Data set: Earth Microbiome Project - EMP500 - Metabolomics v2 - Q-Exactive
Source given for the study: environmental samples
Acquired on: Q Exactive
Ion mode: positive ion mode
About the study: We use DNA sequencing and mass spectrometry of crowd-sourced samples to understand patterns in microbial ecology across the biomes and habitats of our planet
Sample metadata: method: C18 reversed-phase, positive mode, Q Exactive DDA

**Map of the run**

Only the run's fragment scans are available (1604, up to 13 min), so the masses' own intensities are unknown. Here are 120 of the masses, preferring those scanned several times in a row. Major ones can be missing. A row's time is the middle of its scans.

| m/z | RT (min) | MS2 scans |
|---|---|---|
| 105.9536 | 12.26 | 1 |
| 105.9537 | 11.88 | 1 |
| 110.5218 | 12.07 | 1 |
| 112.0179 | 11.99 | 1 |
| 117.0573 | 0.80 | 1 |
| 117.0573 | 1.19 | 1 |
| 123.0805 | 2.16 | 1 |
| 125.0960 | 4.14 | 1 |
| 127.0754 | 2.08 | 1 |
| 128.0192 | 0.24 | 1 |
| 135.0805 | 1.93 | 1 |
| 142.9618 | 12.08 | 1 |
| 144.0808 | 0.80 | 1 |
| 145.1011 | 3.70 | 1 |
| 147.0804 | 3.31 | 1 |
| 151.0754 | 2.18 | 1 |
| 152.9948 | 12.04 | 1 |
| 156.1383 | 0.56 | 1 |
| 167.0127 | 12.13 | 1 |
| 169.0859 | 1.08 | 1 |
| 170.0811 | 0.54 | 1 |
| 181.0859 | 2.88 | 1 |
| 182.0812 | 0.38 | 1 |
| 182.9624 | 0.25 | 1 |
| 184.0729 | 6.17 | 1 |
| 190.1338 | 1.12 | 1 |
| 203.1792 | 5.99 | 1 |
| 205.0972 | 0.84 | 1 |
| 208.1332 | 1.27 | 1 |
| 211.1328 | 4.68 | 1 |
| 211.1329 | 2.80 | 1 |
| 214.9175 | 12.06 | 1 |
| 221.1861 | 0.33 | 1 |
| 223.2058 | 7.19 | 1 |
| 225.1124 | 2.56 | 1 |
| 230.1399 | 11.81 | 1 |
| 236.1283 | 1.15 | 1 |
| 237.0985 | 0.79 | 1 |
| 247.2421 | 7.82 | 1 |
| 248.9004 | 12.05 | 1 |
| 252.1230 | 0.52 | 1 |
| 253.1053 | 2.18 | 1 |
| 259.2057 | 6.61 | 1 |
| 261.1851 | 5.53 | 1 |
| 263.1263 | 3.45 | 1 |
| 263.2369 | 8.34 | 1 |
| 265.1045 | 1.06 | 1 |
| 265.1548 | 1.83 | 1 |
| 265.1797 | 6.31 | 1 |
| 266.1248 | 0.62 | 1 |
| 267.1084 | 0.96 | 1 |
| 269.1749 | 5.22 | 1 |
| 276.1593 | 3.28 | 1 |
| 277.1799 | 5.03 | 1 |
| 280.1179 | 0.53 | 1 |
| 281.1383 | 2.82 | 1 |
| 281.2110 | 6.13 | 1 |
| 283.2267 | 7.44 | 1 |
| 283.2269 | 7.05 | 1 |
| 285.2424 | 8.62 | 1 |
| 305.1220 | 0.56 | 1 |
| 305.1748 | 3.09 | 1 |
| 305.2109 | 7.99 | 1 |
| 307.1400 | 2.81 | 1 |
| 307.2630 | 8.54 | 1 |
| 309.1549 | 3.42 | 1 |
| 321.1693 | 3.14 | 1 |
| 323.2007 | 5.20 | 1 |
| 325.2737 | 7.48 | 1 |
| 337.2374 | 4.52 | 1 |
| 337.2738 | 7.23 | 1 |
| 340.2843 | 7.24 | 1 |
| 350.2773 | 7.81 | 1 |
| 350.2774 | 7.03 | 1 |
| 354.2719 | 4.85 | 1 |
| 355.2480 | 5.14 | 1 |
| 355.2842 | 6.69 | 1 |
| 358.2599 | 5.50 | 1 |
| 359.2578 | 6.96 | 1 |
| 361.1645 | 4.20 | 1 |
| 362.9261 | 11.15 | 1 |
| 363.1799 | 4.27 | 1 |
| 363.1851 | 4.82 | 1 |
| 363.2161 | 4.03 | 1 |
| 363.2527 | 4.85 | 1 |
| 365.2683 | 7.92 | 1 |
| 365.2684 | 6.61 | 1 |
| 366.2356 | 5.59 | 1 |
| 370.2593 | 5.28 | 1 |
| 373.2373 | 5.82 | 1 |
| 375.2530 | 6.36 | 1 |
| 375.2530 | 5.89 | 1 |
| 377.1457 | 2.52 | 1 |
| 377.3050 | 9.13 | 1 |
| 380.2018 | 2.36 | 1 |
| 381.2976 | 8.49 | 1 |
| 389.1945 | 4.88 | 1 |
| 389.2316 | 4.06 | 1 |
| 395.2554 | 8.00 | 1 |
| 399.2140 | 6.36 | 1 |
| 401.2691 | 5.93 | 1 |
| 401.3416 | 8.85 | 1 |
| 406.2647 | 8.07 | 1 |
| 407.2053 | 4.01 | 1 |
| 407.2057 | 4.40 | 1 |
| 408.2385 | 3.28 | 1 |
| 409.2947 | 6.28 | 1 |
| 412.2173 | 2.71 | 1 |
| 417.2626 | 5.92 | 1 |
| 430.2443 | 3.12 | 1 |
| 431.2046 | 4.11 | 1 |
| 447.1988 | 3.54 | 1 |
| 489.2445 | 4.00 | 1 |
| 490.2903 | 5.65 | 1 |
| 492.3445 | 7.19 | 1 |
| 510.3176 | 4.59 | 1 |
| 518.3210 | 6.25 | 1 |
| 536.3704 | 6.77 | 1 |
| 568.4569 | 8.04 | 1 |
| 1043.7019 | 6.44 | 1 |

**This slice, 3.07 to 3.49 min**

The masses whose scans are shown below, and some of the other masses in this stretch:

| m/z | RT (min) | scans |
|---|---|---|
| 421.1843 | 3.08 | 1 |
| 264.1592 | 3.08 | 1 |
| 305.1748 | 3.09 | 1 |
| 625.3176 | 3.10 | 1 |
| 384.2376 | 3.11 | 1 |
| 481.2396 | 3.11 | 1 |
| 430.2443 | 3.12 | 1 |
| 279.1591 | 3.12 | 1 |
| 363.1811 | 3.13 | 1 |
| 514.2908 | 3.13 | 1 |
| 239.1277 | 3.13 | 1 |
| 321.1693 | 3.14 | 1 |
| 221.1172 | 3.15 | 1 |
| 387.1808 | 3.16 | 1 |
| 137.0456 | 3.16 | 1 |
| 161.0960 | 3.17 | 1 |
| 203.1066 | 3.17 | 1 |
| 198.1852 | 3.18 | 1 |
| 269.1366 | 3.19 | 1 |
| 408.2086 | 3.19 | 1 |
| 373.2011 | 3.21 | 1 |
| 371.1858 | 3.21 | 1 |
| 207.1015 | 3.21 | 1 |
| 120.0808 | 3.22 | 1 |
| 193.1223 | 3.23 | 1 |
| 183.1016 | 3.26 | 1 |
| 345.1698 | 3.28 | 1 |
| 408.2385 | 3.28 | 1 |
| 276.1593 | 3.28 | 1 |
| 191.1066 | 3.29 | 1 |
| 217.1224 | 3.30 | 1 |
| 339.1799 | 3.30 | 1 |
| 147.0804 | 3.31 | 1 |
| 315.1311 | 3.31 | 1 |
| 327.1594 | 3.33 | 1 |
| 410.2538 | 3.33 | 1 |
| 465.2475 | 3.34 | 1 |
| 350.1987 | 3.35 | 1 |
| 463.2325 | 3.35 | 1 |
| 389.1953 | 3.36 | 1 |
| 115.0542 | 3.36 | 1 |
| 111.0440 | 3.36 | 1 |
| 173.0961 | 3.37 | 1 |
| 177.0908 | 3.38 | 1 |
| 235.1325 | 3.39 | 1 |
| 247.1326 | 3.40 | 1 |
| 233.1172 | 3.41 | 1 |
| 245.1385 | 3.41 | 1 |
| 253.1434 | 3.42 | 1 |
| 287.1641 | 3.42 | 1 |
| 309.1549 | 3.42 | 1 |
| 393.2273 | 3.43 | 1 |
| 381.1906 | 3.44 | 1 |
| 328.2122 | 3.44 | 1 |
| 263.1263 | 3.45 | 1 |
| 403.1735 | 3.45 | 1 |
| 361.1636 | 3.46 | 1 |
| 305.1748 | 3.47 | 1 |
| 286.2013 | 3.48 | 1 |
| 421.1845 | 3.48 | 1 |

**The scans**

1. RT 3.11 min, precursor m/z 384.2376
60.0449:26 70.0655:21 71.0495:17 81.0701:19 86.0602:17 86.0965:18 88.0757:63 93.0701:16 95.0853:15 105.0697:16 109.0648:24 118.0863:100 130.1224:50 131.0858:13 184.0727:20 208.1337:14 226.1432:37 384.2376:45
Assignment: Best ion formula, uncertain: C20H34NO6+. Confidence 0.80.
Peak formulas, by exact mass:
  60.0449 = C2H6NO+
  70.0655 = C4H8N+
  71.0495 = C4H7O+
  81.0701 = C6H9+
  86.0602 = C4H8NO+
  86.0965 = C5H12N+
  88.0757 = C4H10NO+
  93.0701 = C7H9+
  95.0853 = C7H11+
  105.0697 = C8H9+
  109.0648 = C7H9O+
  118.0863 = C5H12NO2+
  130.1224 = C7H16NO+
  208.1337 = C12H18NO2+
  226.1432 = C12H20NO3+
  384.2376 = precursor

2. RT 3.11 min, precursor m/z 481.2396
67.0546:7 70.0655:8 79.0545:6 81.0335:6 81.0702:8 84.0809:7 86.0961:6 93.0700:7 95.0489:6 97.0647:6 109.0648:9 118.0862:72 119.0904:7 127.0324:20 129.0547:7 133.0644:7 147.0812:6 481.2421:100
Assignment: Fragments with one fitting formula: 133.0644 C9H9O+, 129.0547 C6H9O3+, 118.0862 C5H12NO2+, 109.0648 C7H9O+, 97.0647 C6H9O+, 95.0489 C6H7O+, 93.0700 C7H9+, 86.0961 C5H12N+, 84.0809 C5H10N+, 81.0702 C6H9+, 81.0335 C5H5O+, 79.0545 C6H7+, 70.0655 C4H8N+, 67.0546 C5H7+. No formula scored well. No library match.

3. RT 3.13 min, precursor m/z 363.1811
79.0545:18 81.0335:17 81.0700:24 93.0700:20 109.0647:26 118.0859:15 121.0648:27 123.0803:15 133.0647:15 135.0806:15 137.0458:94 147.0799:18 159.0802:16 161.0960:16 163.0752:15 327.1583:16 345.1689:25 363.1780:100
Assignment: Likely formula C20H26O6 ([M+H]+, ion C20H27O6+). Confidence 0.73.
Peak formulas, by exact mass:
  79.0545 = C6H7+
  81.0335 = C5H5O+
  81.0700 = C6H9+
  93.0700 = C7H9+
  109.0647 = C7H9O+
  121.0648 = C8H9O+
  123.0803 = C8H11O+
  133.0647 = C9H9O+
  147.0799 = C10H11O+
  159.0802 = C11H11O+
  161.0960 = C11H13O+
  163.0752 = C10H11O2+
  327.1583 = C20H23O4+ (loss of 2 H2O)
  345.1689 = C20H25O5+ (loss of H2O)
  363.1780 = precursor

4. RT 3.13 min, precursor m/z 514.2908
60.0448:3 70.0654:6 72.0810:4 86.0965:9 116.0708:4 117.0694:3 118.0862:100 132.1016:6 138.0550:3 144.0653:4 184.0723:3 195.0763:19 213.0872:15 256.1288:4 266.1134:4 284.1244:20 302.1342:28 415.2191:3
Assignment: Best ion formula, uncertain: C28H40N3O6+. Confidence 0.57.
Peak formulas, by exact mass:
  70.0654 = C4H8N+
  86.0965 = C5H12N+
  118.0862 = C5H12NO2+
  132.1016 = C6H14NO2+
  195.0763 = C9H11N2O3+
  213.0872 = C9H13N2O4+
  284.1244 = C12H18N3O5+
  302.1342 = C12H20N3O6+

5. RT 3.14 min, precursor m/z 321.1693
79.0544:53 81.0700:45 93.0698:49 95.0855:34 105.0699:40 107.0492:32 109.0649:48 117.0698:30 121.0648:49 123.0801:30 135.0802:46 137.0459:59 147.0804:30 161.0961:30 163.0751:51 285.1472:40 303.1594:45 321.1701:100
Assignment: Likely formula C18H24O5 ([M+H]+, ion C18H25O5+). A better scan would help confirm this. Confidence 0.76.
Peak formulas, by exact mass:
  79.0544 = C6H7+
  81.0700 = C6H9+
  93.0698 = C7H9+
  95.0855 = C7H11+
  105.0699 = C8H9+
  107.0492 = C7H7O+
  109.0649 = C7H9O+
  117.0698 = C9H9+
  121.0648 = C8H9O+
  123.0801 = C8H11O+
  147.0804 = C10H11O+
  161.0961 = C11H13O+
  163.0751 = C10H11O2+
  303.1594 = C18H23O4+ (loss of H2O)
  321.1701 = precursor
Possible structures for C18H24O5 [M+H]+ (probability):
  CC(=O)C1=C(O)C(O)(C(=O)CC=C(C)C)C(CC=C(C)C)C1=O: 44%
  other: 56%

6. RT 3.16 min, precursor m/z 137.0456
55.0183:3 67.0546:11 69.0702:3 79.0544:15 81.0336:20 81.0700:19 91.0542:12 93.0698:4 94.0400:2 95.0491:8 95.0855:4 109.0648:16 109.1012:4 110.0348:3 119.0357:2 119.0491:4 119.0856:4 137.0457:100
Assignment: Composition C5H5N4O+; not identified further.

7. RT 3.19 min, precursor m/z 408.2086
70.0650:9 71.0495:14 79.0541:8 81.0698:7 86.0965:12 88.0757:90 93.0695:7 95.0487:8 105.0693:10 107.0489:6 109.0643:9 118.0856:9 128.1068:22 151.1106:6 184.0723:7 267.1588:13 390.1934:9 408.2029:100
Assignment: Fragments with one fitting formula: 128.1068 C7H14NO+, 109.0643 C7H9O+, 107.0489 C7H7O+, 95.0487 C6H7O+, 93.0695 C7H9+, 88.0757 C4H10NO+, 86.0965 C5H12N+, 81.0698 C6H9+, 79.0541 C6H7+, 71.0495 C4H7O+, 70.0650 C4H8N+. No formula scored well. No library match.

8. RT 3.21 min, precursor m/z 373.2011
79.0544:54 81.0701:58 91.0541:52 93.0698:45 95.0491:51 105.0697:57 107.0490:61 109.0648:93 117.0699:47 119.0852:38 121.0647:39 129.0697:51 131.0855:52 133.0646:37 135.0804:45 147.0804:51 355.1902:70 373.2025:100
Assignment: Composition C22H29O5+; not identified further. Confidence 1.00.
Peak formulas, by exact mass:
  79.0544 = C6H7+
  81.0701 = C6H9+
  91.0541 = C7H7+
  93.0698 = C7H9+
  95.0491 = C6H7O+
  105.0697 = C8H9+
  107.0490 = C7H7O+
  109.0648 = C7H9O+
  117.0699 = C9H9+
  119.0852 = C9H11+
  121.0647 = C8H9O+
  129.0697 = C10H9+
  133.0646 = C9H9O+
  147.0804 = C10H11O+
  355.1902 = C22H27O4+ (loss of H2O)
  373.2025 = precursor

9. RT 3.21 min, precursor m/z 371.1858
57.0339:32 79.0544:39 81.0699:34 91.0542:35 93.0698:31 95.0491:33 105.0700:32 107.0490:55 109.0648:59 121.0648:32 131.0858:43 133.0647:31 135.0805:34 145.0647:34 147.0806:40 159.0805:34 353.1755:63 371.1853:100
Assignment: Precursor ion composition C22H27O5+; no structure assigned.
Peak formulas, by exact mass:
  57.0339 = C3H5O+
  79.0544 = C6H7+
  81.0699 = C6H9+
  91.0542 = C7H7+
  93.0698 = C7H9+
  95.0491 = C6H7O+
  105.0700 = C8H9+
  107.0490 = C7H7O+
  109.0648 = C7H9O+
  121.0648 = C8H9O+
  133.0647 = C9H9O+
  145.0647 = C10H9O+
  147.0806 = C10H11O+
  159.0805 = C11H11O+
  353.1755 = C22H25O4+ (loss of H2O)
  371.1853 = precursor

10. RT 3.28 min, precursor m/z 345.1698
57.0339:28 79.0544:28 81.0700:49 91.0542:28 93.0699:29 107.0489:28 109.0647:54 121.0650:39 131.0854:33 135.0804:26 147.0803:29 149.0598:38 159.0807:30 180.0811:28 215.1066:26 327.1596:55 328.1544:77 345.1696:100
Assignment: Composition C20H25O5+; not identified further. Confidence 0.99.
Peak formulas, by exact mass:
  57.0339 = C3H5O+
  79.0544 = C6H7+
  81.0700 = C6H9+
  91.0542 = C7H7+
  93.0699 = C7H9+
  107.0489 = C7H7O+
  109.0647 = C7H9O+
  121.0650 = C8H9O+
  147.0803 = C10H11O+
  149.0598 = C9H9O2+
  159.0807 = C11H11O+
  215.1066 = C14H15O2+
  327.1596 = C20H23O4+ (loss of H2O)
  345.1696 = precursor
Possible structures for C20H24O5 [M+H]+ (probability):
  Cc1occ2c1CCC1C2CC2OC23C(O)C2(C(C)C)OC2C2OC123: 6%
  Kitungolide B, C=C1C2COC(=O)C(=CC=CC(C)(C)O)C2CC2C(C)=CC(=O)OC12: 4%
  other: 90%

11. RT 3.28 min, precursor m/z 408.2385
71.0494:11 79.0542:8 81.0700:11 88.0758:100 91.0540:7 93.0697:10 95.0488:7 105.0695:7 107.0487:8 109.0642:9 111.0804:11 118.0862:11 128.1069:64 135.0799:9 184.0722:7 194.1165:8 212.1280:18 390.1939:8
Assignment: Best ion formula, uncertain: C22H34NO6+. Confidence 0.79.
Peak formulas, by exact mass:
  71.0494 = C4H7O+
  79.0542 = C6H7+
  81.0700 = C6H9+
  88.0758 = C4H10NO+
  91.0540 = C7H7+
  93.0697 = C7H9+
  95.0488 = C6H7O+
  105.0695 = C8H9+
  107.0487 = C7H7O+
  109.0642 = C7H9O+
  111.0804 = C7H11O+
  118.0862 = C5H12NO2+
  128.1069 = C7H14NO+
  212.1280 = C11H18NO3+

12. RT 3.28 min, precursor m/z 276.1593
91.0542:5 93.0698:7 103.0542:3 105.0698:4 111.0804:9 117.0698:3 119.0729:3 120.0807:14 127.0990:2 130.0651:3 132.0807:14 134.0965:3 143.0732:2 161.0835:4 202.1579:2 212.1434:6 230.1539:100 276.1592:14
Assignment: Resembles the [M+H]+ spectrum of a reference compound (CCC=CCCCNC(Cc1ccccc1)C(=O)O, m/z 262.1802); the precursor differs by +O -H2. So [M+H]+ of C16H21NO3. The link is tentative.
Peak formulas, by exact mass:
  103.0542 = C8H7+
  105.0698 = C8H9+
  111.0804 = C7H11O+
  117.0698 = C9H9+
  120.0807 = C8H10N+
  132.0807 = C9H10N+
  134.0965 = C9H12N+
  230.1539 = C15H20NO+ (loss of CH2O2)
  276.1592 = precursor

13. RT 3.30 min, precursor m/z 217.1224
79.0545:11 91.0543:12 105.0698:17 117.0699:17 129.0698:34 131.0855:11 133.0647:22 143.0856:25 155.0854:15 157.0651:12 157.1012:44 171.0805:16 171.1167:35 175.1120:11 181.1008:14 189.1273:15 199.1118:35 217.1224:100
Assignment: Mass differences fit H2O to 199.1118, CH2O2 to 171.1167, C2H6O to 171.0805, C2H4O2 to 157.1012. Fragments with one fitting formula: 171.1167 C13H15+, 157.1012 C12H13+, 155.0854 C12H11+, 143.0856 C11H11+, 129.0698 C10H9+, 117.0699 C9H9+, 105.0698 C8H9+, 91.0543 C7H7+, 79.0545 C6H7+. Often a marker: 91.0543 (benzyl or tropylium); isomers are possible. No formula scored well. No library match.

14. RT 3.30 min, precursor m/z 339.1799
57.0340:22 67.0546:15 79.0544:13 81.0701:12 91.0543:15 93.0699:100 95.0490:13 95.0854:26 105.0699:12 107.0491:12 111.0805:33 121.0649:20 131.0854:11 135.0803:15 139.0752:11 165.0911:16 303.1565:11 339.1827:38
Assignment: Best ion formula, uncertain: C18H27O6+. Confidence 0.79.
Peak formulas, by exact mass:
  57.0340 = C3H5O+
  67.0546 = C5H7+
  79.0544 = C6H7+
  81.0701 = C6H9+
  91.0543 = C7H7+
  93.0699 = C7H9+
  95.0490 = C6H7O+
  95.0854 = C7H11+
  105.0699 = C8H9+
  107.0491 = C7H7O+
  111.0805 = C7H11O+
  121.0649 = C8H9O+
  139.0752 = C8H11O2+
  165.0911 = C10H13O2+
  339.1827 = precursor

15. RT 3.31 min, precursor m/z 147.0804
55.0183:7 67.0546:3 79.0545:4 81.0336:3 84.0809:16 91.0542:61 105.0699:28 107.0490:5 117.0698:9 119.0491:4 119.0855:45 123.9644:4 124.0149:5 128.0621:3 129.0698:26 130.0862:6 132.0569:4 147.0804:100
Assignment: Mass differences fit H2O to 129.0698, CO to 119.0855, CH2O to 117.0698, C2H2O to 105.0699. Fragments with one fitting formula: 129.0698 C10H9+, 119.0855 C9H11+, 117.0698 C9H9+, 107.0490 C7H7O+, 105.0699 C8H9+, 91.0542 C7H7+, 84.0809 C5H10N+, 79.0545 C6H7+, 55.0183 C3H3O+. Often a marker: 91.0542 (benzyl or tropylium), 84.0809 (lysine or pipecolate immonium); isomers are possible. No formula scored well. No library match.

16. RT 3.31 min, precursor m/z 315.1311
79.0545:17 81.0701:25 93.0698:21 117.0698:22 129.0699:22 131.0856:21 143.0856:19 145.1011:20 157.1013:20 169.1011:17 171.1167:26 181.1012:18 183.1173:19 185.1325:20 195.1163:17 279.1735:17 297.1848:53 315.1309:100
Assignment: Fragments with one fitting formula: 157.1013 C12H13+, 143.0856 C11H11+, 129.0699 C10H9+, 117.0698 C9H9+, 93.0698 C7H9+, 81.0701 C6H9+, 79.0545 C6H7+. No formula scored well. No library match.

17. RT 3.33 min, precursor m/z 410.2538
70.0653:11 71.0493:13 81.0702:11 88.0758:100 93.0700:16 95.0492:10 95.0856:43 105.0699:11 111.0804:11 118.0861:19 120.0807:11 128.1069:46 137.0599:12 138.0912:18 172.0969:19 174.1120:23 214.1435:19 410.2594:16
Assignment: Best ion formula, uncertain: C22H36NO6+. Confidence 0.85.
Peak formulas, by exact mass:
  70.0653 = C4H8N+
  71.0493 = C4H7O+
  81.0702 = C6H9+
  88.0758 = C4H10NO+
  93.0700 = C7H9+
  95.0492 = C6H7O+
  95.0856 = C7H11+
  105.0699 = C8H9+
  111.0804 = C7H11O+
  118.0861 = C5H12NO2+
  120.0807 = C8H10N+
  128.1069 = C7H14NO+
  137.0599 = C8H9O2+
  138.0912 = C8H12NO+
  172.0969 = C8H14NO3+
  174.1120 = C8H16NO3+
  214.1435 = C11H20NO3+

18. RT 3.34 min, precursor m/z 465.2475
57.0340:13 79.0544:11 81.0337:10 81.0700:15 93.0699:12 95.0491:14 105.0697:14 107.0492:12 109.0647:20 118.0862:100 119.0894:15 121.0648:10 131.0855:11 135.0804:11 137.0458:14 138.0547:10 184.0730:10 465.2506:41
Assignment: Best ion formula, uncertain: C25H37O8+. Confidence 0.53.
Peak formulas, by exact mass:
  57.0340 = C3H5O+
  79.0544 = C6H7+
  81.0337 = C5H5O+
  81.0700 = C6H9+
  93.0699 = C7H9+
  95.0491 = C6H7O+
  105.0697 = C8H9+
  107.0492 = C7H7O+
  109.0647 = C7H9O+
  121.0648 = C8H9O+
  465.2506 = precursor

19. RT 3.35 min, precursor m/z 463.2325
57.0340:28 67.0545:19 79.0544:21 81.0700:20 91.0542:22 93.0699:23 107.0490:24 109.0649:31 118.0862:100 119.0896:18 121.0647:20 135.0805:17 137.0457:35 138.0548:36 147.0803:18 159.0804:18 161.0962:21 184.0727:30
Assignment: Fragments with one fitting formula: 138.0548 C7H8NO2+, 137.0457 C5H5N4O+, 121.0647 C8H9O+, 118.0862 C5H12NO2+, 109.0649 C7H9O+, 107.0490 C7H7O+, 93.0699 C7H9+, 91.0542 C7H7+, 81.0700 C6H9+, 79.0544 C6H7+, 67.0545 C5H7+, 57.0340 C3H5O+. Often a marker: 91.0542 (benzyl or tropylium); isomers are possible. No formula scored well. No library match.

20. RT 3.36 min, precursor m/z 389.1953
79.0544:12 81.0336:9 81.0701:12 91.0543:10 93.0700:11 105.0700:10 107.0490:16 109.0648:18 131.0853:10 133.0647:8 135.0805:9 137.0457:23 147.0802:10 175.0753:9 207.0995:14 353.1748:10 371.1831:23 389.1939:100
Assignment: Mass differences fit 2 H2O to 353.1748. Fragments with one fitting formula: 137.0457 C5H5N4O+, 109.0648 C7H9O+, 107.0490 C7H7O+, 105.0700 C8H9+, 93.0700 C7H9+, 91.0543 C7H7+, 81.0701 C6H9+, 81.0336 C5H5O+, 79.0544 C6H7+. Often a marker: 91.0543 (benzyl or tropylium); isomers are possible. No formula scored well. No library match.

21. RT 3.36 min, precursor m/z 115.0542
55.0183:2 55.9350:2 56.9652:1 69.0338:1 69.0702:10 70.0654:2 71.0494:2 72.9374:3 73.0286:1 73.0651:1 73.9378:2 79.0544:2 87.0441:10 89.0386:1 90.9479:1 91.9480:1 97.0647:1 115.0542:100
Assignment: Reads as inorganic or metal-containing ion. A better scan would help confirm this. Confidence 0.78.

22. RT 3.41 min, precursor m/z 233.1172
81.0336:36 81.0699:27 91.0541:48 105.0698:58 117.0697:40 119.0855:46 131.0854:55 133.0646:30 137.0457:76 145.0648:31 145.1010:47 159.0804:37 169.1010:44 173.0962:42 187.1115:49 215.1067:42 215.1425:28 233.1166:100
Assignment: Composition C14H17O3+; not identified further. Confidence 0.99.
Peak formulas, by exact mass:
  81.0336 = C5H5O+
  81.0699 = C6H9+
  91.0541 = C7H7+
  105.0698 = C8H9+
  117.0697 = C9H9+
  119.0855 = C9H11+
  133.0646 = C9H9O+
  145.0648 = C10H9O+ (loss of C4H8O2)
  159.0804 = C11H11O+ (loss of C3H6O2)
  169.1010 = C13H13+ (loss of CH2O2 + H2O)
  173.0962 = C12H13O+ (loss of C2H4O2)
  187.1115 = C13H15O+ (loss of CH2O2)
  215.1067 = C14H15O2+ (loss of H2O)
  233.1166 = precursor

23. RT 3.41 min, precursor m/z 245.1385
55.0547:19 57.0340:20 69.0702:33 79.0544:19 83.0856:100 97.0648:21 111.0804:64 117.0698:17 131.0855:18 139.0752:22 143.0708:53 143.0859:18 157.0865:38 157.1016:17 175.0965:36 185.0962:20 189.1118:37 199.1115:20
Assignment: Likely formula C12H20O5 ([M+H]+, ion C12H21O5+). Confidence 0.73.
Peak formulas, by exact mass:
  55.0547 = C4H7+
  57.0340 = C3H5O+
  69.0702 = C5H9+
  79.0544 = C6H7+
  83.0856 = C6H11+
  97.0648 = C6H9O+
  111.0804 = C7H11O+
  117.0698 = C9H9+
  139.0752 = C8H11O2+
  143.0708 = C7H11O3+
  143.0859 = C11H11+
  157.0865 = C8H13O3+ (loss of C4H8O2)
  175.0965 = C8H15O4+ (loss of C4H6O)
  189.1118 = C9H17O4+ (loss of C3H4O)
Possible structures for C12H20O5 [M+H]+ (probability):
  O=C(O)CCCCCCC(=O)OCC=CCO (in silico): 14%
  O=C(O)CCCCCCCC(=O)OCC1CO1 (in silico): 6%
  other: 80%

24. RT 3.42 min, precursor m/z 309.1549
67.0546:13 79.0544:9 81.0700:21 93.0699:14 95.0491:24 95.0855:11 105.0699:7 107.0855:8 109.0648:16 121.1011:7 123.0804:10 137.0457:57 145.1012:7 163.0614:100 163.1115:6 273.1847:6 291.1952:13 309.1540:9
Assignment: Fragments with one fitting formula: 137.0457 C5H5N4O+, 109.0648 C7H9O+, 107.0855 C8H11+, 105.0699 C8H9+, 95.0855 C7H11+, 95.0491 C6H7O+, 93.0699 C7H9+, 81.0700 C6H9+, 79.0544 C6H7+, 67.0546 C5H7+. No formula scored well. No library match.

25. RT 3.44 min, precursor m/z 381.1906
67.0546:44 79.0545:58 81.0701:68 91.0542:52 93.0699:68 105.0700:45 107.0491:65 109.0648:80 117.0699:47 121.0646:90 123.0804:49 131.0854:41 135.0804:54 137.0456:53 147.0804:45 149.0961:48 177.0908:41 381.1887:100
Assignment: Likely formula C20H28O7 ([M+H]+, ion C20H29O7+). Confidence 0.82.
Peak formulas, by exact mass:
  67.0546 = C5H7+
  79.0545 = C6H7+
  81.0701 = C6H9+
  91.0542 = C7H7+
  93.0699 = C7H9+
  105.0700 = C8H9+
  107.0491 = C7H7O+
  109.0648 = C7H9O+
  117.0699 = C9H9+
  121.0646 = C8H9O+
  123.0804 = C8H11O+
  147.0804 = C10H11O+
  149.0961 = C10H13O+
  177.0908 = C11H13O2+
  381.1887 = precursor

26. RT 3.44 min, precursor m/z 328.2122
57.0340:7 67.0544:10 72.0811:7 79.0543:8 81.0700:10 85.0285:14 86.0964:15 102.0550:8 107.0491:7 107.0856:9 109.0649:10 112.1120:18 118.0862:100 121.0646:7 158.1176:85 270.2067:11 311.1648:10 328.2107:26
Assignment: Best ion formula, uncertain: C17H30NO5+. Confidence 0.60.
Peak formulas, by exact mass:
  57.0340 = C3H5O+
  67.0544 = C5H7+
  72.0811 = C4H10N+
  79.0543 = C6H7+
  81.0700 = C6H9+
  85.0285 = C4H5O2+
  86.0964 = C5H12N+
  102.0550 = C4H8NO2+
  107.0491 = C7H7O+
  107.0856 = C8H11+
  109.0649 = C7H9O+
  112.1120 = C7H14N+
  118.0862 = C5H12NO2+
  121.0646 = C8H9O+
  158.1176 = C8H16NO2+
  270.2067 = C15H28NO3+ (loss of C2H2O2)
  328.2107 = precursor

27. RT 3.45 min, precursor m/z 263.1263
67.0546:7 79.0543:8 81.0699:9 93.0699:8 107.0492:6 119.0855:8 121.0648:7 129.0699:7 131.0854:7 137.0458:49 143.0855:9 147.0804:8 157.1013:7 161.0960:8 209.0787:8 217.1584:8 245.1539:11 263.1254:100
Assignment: Best ion formula, uncertain: C13H20NaO4+. Another ion of the same compound would help confirm this. Confidence 0.79.
Peak formulas, by exact mass:
  67.0546 = C5H7+
  79.0543 = C6H7+
  81.0699 = C6H9+
  93.0699 = C7H9+
  107.0492 = C7H7O+
  119.0855 = C9H11+
  121.0648 = C8H9O+
  129.0699 = C10H9+
  143.0855 = C11H11+
  147.0804 = C10H11O+
  157.1013 = C12H13+
  161.0960 = C11H13O+
  209.0787 = C9H14NaO4+ (loss of C4H6)
  263.1254 = precursor

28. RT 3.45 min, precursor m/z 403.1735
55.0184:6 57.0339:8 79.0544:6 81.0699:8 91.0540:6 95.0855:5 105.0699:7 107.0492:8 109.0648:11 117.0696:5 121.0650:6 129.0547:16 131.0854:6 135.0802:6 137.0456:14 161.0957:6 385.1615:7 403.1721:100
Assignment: Appears at about the same time as scan 25, and the two masses fit one molecule, C20H28O7, as [M+H]+ there and [M+Na]+ here. Going by this scan only: Fragments with one fitting formula: 161.0957 C11H13O+, 137.0456 C5H5N4O+, 129.0547 C6H9O3+, 121.0650 C8H9O+, 117.0696 C9H9+, 109.0648 C7H9O+, 107.0492 C7H7O+, 105.0699 C8H9+, 95.0855 C7H11+, 91.0540 C7H7+, 81.0699 C6H9+, 79.0544 C6H7+, 57.0339 C3H5O+. Often a marker: 91.0540 (benzyl or tropylium); isomers are possible. Ranked ion formulas (unconfirmed): C18H23N6O5+, score 0.11. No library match.

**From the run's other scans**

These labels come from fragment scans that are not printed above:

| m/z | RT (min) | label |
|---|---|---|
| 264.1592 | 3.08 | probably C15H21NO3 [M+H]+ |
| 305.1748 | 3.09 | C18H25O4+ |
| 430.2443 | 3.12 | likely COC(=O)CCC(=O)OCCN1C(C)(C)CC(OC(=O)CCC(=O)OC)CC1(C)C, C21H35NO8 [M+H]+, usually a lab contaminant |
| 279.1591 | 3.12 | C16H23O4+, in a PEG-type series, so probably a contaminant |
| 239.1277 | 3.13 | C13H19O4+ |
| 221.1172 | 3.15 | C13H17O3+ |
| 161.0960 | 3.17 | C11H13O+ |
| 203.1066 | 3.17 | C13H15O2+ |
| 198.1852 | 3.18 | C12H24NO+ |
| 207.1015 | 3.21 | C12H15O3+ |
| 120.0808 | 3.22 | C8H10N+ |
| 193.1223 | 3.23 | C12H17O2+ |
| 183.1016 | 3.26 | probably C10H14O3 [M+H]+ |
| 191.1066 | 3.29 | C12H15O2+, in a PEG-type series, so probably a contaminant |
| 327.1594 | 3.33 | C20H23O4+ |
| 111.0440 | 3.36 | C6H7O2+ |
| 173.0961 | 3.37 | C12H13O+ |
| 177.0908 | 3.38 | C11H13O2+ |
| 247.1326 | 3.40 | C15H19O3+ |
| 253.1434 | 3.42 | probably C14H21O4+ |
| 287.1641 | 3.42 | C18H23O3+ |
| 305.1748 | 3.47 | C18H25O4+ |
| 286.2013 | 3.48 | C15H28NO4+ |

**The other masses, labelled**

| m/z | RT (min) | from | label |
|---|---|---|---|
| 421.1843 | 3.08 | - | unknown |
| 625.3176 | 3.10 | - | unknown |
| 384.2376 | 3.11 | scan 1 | tentatively C20H34NO6+ |
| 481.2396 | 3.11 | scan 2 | unknown |
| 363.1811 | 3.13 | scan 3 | probably C20H26O6 [M+H]+ |
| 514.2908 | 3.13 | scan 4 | tentatively C28H40N3O6+ |
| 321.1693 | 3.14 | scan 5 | probably C18H24O5 [M+H]+ |
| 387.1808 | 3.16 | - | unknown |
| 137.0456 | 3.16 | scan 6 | probably C5H5N4O+ |
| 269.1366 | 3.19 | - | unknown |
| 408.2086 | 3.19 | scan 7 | unknown |
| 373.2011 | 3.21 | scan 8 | C22H29O5+ |
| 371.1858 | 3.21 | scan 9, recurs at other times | C22H27O5+ (perhaps background, or a peak's tail) |
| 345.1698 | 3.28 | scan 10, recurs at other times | C20H25O5+ (perhaps background, or a peak's tail) |
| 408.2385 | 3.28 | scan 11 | tentatively C22H34NO6+ |
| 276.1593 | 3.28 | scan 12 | probably C16H21NO3 [M+H]+ |
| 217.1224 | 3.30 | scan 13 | unknown |
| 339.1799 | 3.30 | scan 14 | tentatively C18H27O6+ |
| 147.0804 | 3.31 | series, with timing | probably [M+H-2H2O]+ of the molecule that gives 183.1016 (C10H14O3) |
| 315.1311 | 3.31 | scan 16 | unknown |
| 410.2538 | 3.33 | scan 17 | tentatively C22H36NO6+ |
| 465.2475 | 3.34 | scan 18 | tentatively C25H37O8+ |
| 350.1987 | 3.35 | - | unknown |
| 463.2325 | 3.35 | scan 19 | unknown |
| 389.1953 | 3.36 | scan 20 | unknown |
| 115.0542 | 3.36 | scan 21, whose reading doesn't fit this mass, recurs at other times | unknown (perhaps background, or a peak's tail) |
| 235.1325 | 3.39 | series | probably an ethoxylated polymer, in a series with steps of C2H4O |
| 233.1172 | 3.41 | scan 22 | C14H17O3+ |
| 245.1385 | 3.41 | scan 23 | probably C12H20O5 [M+H]+ |
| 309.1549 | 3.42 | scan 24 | unknown |
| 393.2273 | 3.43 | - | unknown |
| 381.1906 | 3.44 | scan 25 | probably C20H28O7 [M+H]+ |
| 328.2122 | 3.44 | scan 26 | tentatively C17H30NO5+ |
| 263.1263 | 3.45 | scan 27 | tentatively C13H20NaO4+ |
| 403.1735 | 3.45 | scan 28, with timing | probably [M+Na]+ of the molecule that gives 381.1906 (C20H28O7) |
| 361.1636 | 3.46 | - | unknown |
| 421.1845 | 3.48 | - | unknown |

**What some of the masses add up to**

- At 3.26 min, 2 masses probably come from one molecule, C10H14O3: 183.1016 [M+H]+ and 147.0804 [M+H-2H2O]+.
- At 3.44 min, 2 masses probably come from one molecule, C20H28O7: 381.1906 [M+H]+ and 403.1735 [M+Na]+.